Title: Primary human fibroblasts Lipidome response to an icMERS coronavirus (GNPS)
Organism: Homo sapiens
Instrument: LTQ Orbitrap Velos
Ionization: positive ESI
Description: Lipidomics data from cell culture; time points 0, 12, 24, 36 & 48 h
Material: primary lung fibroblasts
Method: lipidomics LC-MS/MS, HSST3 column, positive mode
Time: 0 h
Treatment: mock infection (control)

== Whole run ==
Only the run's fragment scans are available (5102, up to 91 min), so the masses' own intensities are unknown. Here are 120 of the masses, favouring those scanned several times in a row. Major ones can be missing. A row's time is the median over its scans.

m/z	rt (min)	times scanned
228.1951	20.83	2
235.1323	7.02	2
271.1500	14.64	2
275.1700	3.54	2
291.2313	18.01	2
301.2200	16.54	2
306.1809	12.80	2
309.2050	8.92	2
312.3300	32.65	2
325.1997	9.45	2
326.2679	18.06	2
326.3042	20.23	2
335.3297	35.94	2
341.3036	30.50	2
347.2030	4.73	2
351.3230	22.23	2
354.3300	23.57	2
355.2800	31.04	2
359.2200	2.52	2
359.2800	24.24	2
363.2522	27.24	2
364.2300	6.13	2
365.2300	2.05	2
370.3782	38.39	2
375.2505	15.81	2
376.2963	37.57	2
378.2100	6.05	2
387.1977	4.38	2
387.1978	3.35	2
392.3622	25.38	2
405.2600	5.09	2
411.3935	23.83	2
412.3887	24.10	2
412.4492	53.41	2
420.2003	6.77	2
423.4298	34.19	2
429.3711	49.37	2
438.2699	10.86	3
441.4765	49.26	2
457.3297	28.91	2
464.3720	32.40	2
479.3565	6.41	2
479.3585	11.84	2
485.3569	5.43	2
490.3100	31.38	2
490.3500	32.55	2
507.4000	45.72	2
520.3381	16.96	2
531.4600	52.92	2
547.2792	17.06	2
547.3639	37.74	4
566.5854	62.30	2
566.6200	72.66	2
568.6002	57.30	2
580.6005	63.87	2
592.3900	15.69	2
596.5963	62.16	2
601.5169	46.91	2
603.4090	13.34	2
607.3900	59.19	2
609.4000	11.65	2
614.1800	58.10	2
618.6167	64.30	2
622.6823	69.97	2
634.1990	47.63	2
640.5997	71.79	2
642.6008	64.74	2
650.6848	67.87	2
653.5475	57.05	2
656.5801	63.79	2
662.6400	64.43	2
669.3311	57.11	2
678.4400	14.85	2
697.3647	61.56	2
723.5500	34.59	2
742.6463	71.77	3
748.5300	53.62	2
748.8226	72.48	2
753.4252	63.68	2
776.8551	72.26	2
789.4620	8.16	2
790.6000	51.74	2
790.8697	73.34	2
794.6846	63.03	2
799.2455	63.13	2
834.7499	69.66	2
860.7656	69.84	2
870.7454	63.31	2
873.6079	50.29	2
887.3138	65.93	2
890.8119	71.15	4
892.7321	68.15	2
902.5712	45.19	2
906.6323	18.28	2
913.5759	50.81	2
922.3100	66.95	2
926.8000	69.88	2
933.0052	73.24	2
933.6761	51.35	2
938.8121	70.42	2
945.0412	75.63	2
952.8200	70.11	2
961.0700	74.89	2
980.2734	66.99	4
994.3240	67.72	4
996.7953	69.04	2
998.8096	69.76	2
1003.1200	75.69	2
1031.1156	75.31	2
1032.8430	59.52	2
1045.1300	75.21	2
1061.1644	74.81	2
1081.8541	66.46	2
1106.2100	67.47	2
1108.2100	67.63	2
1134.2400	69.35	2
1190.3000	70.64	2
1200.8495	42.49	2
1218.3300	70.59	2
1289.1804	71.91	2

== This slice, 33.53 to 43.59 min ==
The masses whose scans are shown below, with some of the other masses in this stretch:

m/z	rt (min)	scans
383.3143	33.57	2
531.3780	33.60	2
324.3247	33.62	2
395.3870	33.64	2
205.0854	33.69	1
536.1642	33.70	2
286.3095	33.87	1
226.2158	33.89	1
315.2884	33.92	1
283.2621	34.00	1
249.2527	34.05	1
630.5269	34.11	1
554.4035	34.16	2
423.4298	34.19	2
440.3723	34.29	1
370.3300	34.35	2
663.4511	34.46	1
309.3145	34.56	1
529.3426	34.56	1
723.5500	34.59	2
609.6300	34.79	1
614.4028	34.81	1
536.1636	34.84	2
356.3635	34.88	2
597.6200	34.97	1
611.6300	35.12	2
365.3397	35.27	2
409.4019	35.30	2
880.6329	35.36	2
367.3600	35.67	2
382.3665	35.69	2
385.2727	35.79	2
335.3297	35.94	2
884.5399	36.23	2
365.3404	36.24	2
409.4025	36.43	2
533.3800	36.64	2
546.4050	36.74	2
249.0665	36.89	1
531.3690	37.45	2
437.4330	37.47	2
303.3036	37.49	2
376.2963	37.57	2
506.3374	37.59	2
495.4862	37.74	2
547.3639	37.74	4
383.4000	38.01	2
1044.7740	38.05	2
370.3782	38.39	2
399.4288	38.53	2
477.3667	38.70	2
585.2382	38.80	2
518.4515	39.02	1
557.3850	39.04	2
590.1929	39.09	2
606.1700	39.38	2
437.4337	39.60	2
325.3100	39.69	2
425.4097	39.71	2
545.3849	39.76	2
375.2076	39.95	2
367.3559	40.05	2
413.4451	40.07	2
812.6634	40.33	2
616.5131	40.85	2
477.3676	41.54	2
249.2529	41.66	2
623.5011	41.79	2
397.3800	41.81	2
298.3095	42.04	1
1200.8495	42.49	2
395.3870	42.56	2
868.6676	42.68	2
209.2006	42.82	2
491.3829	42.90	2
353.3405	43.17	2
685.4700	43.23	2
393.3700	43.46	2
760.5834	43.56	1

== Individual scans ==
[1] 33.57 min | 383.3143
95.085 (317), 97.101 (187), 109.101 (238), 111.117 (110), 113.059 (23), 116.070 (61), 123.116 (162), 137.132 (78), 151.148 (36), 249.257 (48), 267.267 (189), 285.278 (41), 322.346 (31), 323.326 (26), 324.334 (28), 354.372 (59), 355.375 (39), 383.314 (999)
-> Ion formula probably C23H43O4+.
Annotated peaks:
  95.085: C7H11+
  97.101: C7H13+
  109.101: C8H13+
  111.117: C8H15+
  113.059: C6H9O2+
  123.116: C9H15+
  137.132: C10H17+
  151.148: C11H19+
  249.257: C18H33+
  267.267: C18H35O+
  285.278: C18H37O2+ loss of C5H6O2
  383.314: precursor

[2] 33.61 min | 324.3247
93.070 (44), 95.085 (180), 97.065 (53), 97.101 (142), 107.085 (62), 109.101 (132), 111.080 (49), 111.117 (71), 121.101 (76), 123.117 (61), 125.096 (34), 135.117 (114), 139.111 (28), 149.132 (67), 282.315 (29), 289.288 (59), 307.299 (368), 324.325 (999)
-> Ion formula probably C21H42NO+.
Annotated peaks:
  93.070: C7H9+
  95.085: C7H11+
  97.065: C6H9O+
  97.101: C7H13+
  107.085: C8H11+
  109.101: C8H13+
  111.080: C7H11O+
  111.117: C8H15+
  121.101: C9H13+
  123.117: C9H15+
  125.096: C8H13O+
  135.117: C10H15+
  139.111: C9H15O+
  149.132: C11H17+
  282.315: C19H40N+ loss of C2H2O
  289.288: C21H37+ loss of H2O + NH3
  307.299: C21H39O+ loss of NH3
  324.325: precursor

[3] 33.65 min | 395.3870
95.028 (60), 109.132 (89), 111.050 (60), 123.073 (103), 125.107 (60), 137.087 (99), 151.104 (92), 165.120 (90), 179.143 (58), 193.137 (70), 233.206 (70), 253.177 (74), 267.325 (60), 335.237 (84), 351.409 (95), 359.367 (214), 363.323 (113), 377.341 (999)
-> Composition C26H51O2+; not identified further. This scan alone may not settle the call. Much of the strong signal is not assigned to this ion.

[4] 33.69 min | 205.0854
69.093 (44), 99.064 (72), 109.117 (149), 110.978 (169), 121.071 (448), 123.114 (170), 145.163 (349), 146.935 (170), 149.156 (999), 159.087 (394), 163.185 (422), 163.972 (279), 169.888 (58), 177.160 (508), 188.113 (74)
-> Ion formula probably C12H13O3+. This scan alone may not settle the call. Much of the strong signal is not assigned to this ion.

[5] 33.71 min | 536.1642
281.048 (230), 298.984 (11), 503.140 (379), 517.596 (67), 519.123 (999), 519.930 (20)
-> Likely siloxane background ion. This scan alone may not settle the call.

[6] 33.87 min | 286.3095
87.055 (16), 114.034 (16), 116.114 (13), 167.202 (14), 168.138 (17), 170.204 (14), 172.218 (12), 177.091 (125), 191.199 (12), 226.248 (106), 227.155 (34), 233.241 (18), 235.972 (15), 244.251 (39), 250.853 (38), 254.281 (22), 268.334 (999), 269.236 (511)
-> Ion formula probably C18H40NO+. This scan alone may not settle the call. Much of the strong signal is not assigned to this ion.

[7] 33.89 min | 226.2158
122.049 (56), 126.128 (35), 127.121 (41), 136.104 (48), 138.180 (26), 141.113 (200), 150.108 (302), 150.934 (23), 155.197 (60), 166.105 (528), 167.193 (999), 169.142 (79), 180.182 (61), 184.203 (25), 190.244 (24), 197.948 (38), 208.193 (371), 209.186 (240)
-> Ion formula probably C14H28NO+. This scan alone may not settle the call. Much of the strong signal is not assigned to this ion.

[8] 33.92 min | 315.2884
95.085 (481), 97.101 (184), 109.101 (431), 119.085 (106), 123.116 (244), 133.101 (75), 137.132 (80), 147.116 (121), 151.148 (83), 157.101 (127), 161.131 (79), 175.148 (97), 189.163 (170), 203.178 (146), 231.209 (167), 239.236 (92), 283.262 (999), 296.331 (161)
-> Tentatively 2-methoxyethyl hexadecanoate, CCCCCCCCCCCCCCCC(=O)OCCOC or a related isomer (C19H38O3, [M+H]+).
Ranked candidates for C19H38O3 [M+H]+:
  2-methoxyethyl hexadecanoate, CCCCCCCCCCCCCCCC(=O)OCCOC 22%
  not listed 78%
Annotated peaks:
  95.085: C7H11+
  97.101: C7H13+
  109.101: C8H13+
  119.085: C9H11+
  123.116: C9H15+
  133.101: C10H13+
  137.132: C10H17+
  147.116: C11H15+
  151.148: C11H19+
  161.131: C12H17+
  231.209: C17H27+
  239.236: C16H31O+ loss of C3H8O2
  283.262: C18H35O2+ loss of CH4O

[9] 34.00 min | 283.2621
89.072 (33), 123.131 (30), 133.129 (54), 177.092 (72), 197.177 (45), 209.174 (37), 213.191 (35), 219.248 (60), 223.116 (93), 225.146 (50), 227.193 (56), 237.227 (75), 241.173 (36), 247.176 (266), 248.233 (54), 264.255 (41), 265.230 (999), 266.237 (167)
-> Ion formula probably C18H35O2+. This scan alone may not settle the call. Much of the strong signal is not assigned to this ion.

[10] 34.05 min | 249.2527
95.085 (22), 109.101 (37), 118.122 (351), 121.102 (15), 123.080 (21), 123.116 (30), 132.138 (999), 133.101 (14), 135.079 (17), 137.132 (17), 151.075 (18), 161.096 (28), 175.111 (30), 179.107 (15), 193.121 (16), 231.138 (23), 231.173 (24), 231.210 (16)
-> Fragments with one fitting formula: 132.138 C7H18NO+, 118.122 C6H16NO+.

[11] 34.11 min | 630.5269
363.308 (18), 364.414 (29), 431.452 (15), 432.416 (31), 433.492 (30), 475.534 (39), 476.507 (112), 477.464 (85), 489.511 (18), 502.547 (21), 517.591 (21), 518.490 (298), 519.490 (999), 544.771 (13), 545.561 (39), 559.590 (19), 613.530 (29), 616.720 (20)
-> Likely inorganic or metal-containing ion. This scan alone may not settle the call.

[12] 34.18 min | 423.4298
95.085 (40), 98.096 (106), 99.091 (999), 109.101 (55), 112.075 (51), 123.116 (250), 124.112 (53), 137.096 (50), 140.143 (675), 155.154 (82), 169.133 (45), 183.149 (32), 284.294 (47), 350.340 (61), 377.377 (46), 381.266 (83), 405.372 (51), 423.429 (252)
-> Likely formula C27H54N2O ([M+H]+, ion C27H55N2O+).
Ranked candidates for C27H54N2O [M+H]+:
  N-(2,2,6,6-tetramethylpiperidin-4-yl)octadecanamide, CCCCCCCCCCCCCCCCCC(=O)NC1CC(C)(C)NC(C)(C)C1 46%
  not listed 54%
Annotated peaks:
  98.096: C6H12N+
  99.091: C5H11N2+
  109.101: C8H13+
  112.075: C6H10NO+
  123.116: C9H15+
  124.112: C8H14N+
  137.096: C9H13O+
  140.143: C9H18N+
  155.154: C9H19N2+
  169.133: C9H17N2O+
  284.294: C18H38NO+
  350.340: C23H44NO+ loss of C4H11N
  377.377: C26H49O+ loss of CH6N2
  423.429: precursor

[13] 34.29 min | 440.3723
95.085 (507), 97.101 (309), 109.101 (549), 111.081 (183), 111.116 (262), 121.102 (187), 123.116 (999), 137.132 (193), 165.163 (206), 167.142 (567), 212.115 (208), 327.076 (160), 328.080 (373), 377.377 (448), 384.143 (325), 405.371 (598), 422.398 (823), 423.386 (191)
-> Ion formula probably C26H50NO4+.
Annotated peaks:
  95.085: C7H11+
  97.101: C7H13+
  109.101: C8H13+
  111.081: C7H11O+
  111.116: C8H15+
  121.102: C9H13+
  123.116: C9H15+
  137.132: C10H17+
  165.163: C12H21+
  167.142: C11H19O+

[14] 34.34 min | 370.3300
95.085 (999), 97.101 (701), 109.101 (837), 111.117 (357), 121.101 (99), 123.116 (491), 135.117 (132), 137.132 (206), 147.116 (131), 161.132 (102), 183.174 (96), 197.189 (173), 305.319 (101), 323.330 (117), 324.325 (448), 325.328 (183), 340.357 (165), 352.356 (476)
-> Tentatively Gly-C20:0, CCCCCCCCCCCCCCCCCCCC(=O)NCC(=O)O or a related isomer (C22H43NO3, [M+H]+).
Annotated peaks:
  95.085: C7H11+
  97.101: C7H13+
  109.101: C8H13+
  111.117: C8H15+
  121.101: C9H13+
  123.116: C9H15+
  135.117: C10H15+
  137.132: C10H17+
  147.116: C11H15+
  161.132: C12H17+
  183.174: C12H23O+
  197.189: C13H25O+
  324.325: C21H42NO+ loss of CH2O2

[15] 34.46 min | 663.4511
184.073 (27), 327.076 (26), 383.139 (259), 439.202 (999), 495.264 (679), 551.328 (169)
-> [M+H]+ of C42H63O4P; probably Tris(2,4-di-tert-butylphenyl)phosphate, CC(C)(C)c1ccc(OP(=O)(Oc2ccc(C(C)(C)C)cc2C(C)(C)C)Oc2ccc(C(C)(C)C)cc2C(C)(C)C)c(C(C)(C)C)c1 or a near isomer. Class: Organic phosphoric acids and derivatives.
Ranked candidates for C42H63O4P [M+H]+:
  Tris(2,4-di-tert-butylphenyl)phosphate, CC(C)(C)c1ccc(OP(=O)(Oc2ccc(C(C)(C)C)cc2C(C)(C)C)Oc2ccc(C(C)(C)C)cc2C(C)(C)C)c(C(C)(C)C)c1 45%
  tris(3,5-ditert-butylphenyl) phosphate, CC(C)(C)c1cc(OP(=O)(Oc2cc(C(C)(C)C)cc(C(C)(C)C)c2)Oc2cc(C(C)(C)C)cc(C(C)(C)C)c2)cc(C(C)(C)C)c1 3%
  not listed 52%
Annotated peaks:
  383.139: C22H24O4P+
  439.202: C26H32O4P+
  495.264: C30H40O4P+
  551.328: C34H48O4P+

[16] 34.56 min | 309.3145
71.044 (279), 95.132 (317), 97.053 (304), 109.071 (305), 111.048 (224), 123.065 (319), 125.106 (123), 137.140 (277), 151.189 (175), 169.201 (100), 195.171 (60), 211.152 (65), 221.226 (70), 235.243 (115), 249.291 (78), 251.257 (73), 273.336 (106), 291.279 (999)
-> Ion formula probably C21H41O+. This scan alone may not settle the call. Much of the strong signal is not assigned to this ion.

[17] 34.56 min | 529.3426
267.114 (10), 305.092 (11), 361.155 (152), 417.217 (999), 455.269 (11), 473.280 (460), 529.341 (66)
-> Ion formula probably C32H50O4P+.
Annotated peaks:
  361.155: C20H26O4P+
  417.217: C24H34O4P+
  473.280: C28H42O4P+ loss of C4H8
  529.341: precursor

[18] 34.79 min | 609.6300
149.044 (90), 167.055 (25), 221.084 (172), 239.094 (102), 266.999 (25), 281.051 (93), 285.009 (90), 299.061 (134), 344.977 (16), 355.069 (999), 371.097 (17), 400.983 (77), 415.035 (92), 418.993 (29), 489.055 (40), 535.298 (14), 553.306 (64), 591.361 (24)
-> Likely siloxane background ion.

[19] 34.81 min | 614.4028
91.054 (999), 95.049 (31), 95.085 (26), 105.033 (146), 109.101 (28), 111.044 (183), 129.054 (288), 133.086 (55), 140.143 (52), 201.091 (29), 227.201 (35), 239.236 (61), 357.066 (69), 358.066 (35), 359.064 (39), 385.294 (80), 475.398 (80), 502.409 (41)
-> Likely formula C36H52O7 ([M+NH4]+, ion C36H56NO7+).
Ranked candidates for C36H52O7 [M+NH4]+:
  CCCCCCCCCCCCCCCC(=O)OCC(O)C1OC(c2ccccc2)OC2COC(c3ccccc3)OC21 18%
  CC(C)CCCCCCCCCCCCC(=O)OCC(O)C1OC(c2ccccc2)OC2COC(c3ccccc3)OC21 10%
  not listed 72%
Annotated peaks:
  91.054: C7H7+
  105.033: C7H5O+
  111.044: C6H7O2+
  129.054: C6H9O3+
  239.236: C16H31O+
  385.294: C22H41O5+

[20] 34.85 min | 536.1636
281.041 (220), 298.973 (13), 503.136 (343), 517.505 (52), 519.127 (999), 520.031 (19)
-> Likely siloxane background ion. This scan alone may not settle the call.

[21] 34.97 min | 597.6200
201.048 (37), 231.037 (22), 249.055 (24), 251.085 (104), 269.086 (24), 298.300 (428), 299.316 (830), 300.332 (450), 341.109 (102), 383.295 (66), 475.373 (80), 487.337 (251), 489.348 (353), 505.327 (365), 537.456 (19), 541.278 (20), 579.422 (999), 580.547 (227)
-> Ion formula probably C38H79N2O2+. What was isolated is the M+2 isotope of that ion.

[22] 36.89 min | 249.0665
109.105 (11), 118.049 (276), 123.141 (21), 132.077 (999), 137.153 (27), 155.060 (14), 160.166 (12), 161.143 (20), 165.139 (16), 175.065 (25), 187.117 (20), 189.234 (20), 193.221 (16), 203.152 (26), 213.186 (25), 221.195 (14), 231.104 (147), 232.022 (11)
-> Fragments with one fitting formula: 118.049 C4H8NO3+. Formula candidates: C13H14O3P+ 0.13.

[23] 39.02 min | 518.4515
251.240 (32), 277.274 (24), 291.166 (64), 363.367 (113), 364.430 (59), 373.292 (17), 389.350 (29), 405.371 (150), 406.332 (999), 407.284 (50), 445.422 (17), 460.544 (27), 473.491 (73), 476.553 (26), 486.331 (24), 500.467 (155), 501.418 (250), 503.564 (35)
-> Formula candidates: C33H60NO3+ 0.19.

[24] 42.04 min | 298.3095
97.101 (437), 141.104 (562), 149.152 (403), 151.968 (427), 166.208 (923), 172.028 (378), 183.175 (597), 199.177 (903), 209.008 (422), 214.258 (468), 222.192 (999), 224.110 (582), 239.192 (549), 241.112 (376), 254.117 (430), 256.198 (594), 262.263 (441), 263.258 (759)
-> Ion formula probably C19H40NO+.

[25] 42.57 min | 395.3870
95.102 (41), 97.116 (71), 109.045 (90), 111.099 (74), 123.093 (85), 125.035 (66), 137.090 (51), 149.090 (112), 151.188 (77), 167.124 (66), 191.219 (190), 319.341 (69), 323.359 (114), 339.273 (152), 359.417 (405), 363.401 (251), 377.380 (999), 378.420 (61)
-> Composition C26H51O2+; not identified further. This scan alone may not settle the call.

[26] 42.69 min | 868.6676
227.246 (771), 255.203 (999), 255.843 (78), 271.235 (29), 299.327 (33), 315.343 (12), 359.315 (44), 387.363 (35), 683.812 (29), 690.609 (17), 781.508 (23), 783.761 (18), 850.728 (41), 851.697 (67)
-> Composition C46H94NO13+; not identified further. This scan alone may not settle the call. Much of the strong signal is not assigned to this ion.

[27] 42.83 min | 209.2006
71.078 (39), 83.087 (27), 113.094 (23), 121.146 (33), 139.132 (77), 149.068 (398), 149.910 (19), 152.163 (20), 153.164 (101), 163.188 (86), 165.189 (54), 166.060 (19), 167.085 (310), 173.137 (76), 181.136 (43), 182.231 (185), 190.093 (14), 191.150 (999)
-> Composition C13H25N2+; not identified further. This scan alone may not settle the call. Much of the strong signal is not assigned to this ion.

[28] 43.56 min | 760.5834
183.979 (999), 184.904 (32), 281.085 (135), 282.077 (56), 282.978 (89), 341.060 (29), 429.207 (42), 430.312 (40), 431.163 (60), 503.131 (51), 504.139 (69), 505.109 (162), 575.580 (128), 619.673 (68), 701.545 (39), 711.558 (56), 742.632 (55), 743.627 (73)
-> Ion formula probably C42H83NO8P+. This scan alone may not settle the call.

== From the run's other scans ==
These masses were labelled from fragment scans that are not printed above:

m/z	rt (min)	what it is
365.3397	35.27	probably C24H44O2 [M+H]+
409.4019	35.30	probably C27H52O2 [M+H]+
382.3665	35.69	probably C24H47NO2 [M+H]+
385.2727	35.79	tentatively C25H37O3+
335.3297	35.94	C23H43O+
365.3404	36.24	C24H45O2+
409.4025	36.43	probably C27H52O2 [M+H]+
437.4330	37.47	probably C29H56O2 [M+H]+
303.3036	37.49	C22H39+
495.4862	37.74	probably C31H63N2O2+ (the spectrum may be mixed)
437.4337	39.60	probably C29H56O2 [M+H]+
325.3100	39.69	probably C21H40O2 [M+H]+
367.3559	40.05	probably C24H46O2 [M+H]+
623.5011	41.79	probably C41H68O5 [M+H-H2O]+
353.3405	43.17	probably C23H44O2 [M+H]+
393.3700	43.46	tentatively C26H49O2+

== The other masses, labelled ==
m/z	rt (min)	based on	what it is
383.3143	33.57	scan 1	tentatively C23H43O4+
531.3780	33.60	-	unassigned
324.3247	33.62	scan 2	tentatively C21H42NO+
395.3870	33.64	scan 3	probably C26H51O2+ (the spectrum may be mixed)
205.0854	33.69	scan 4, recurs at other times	tentatively C12H13O3+ (the spectrum may be mixed) (perhaps background, or a peak's tail)
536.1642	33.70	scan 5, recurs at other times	probably a siloxane background ion (perhaps background, or a peak's tail)
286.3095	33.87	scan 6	tentatively C18H40NO+ (the spectrum may be mixed)
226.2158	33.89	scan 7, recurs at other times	tentatively C14H28NO+ (the spectrum may be mixed) (perhaps background, or a peak's tail)
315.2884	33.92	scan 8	tentatively 2-methoxyethyl hexadecanoate or an isomer, C19H38O3 [M+H]+, usually a lab contaminant
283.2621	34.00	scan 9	tentatively C18H35O2+ (the spectrum may be mixed)
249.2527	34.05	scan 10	unassigned
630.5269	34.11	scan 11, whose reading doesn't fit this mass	unassigned
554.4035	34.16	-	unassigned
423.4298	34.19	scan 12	probably C27H54N2O [M+H]+
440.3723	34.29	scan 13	tentatively C26H50NO4+
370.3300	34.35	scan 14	tentatively Gly-C20:0 or an isomer, C22H43NO3 [M+H]+
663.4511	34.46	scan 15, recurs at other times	likely Tris(2,4-di-tert-butylphenyl)phosphate or an isomer, C42H63O4P [M+H]+, usually a lab contaminant (perhaps background, or a peak's tail)
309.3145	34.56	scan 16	tentatively C21H41O+ (the spectrum may be mixed)
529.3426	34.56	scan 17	tentatively C32H50O4P+
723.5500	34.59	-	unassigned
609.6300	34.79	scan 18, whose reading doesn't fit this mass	unassigned
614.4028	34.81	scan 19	probably C36H52O7 [M+NH4]+
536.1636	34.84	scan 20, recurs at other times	probably a siloxane background ion (perhaps background, or a peak's tail)
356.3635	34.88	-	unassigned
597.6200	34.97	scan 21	perhaps an isotope peak of C38H79N2O2+
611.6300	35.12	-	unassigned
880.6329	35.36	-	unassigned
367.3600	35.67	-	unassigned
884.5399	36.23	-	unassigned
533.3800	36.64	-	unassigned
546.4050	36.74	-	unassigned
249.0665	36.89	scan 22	unassigned
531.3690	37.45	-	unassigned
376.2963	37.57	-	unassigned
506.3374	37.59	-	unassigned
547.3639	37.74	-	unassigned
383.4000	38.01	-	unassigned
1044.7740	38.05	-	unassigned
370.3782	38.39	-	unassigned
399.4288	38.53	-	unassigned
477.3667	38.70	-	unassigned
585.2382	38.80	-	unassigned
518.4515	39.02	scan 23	unassigned
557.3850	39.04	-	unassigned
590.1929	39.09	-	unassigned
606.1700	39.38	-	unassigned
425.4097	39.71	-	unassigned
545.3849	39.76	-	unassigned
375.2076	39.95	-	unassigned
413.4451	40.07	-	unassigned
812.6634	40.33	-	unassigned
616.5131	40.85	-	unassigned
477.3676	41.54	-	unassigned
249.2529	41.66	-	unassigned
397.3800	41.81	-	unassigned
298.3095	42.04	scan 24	tentatively C19H40NO+
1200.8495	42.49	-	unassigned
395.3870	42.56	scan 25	probably C26H51O2+
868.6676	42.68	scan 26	probably C46H94NO13+ (the spectrum may be mixed)
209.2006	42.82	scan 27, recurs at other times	probably C13H25N2+ (the spectrum may be mixed) (perhaps background, or a peak's tail)
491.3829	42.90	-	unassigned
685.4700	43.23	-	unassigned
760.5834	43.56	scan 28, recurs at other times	tentatively C42H83NO8P+ (perhaps background, or a peak's tail)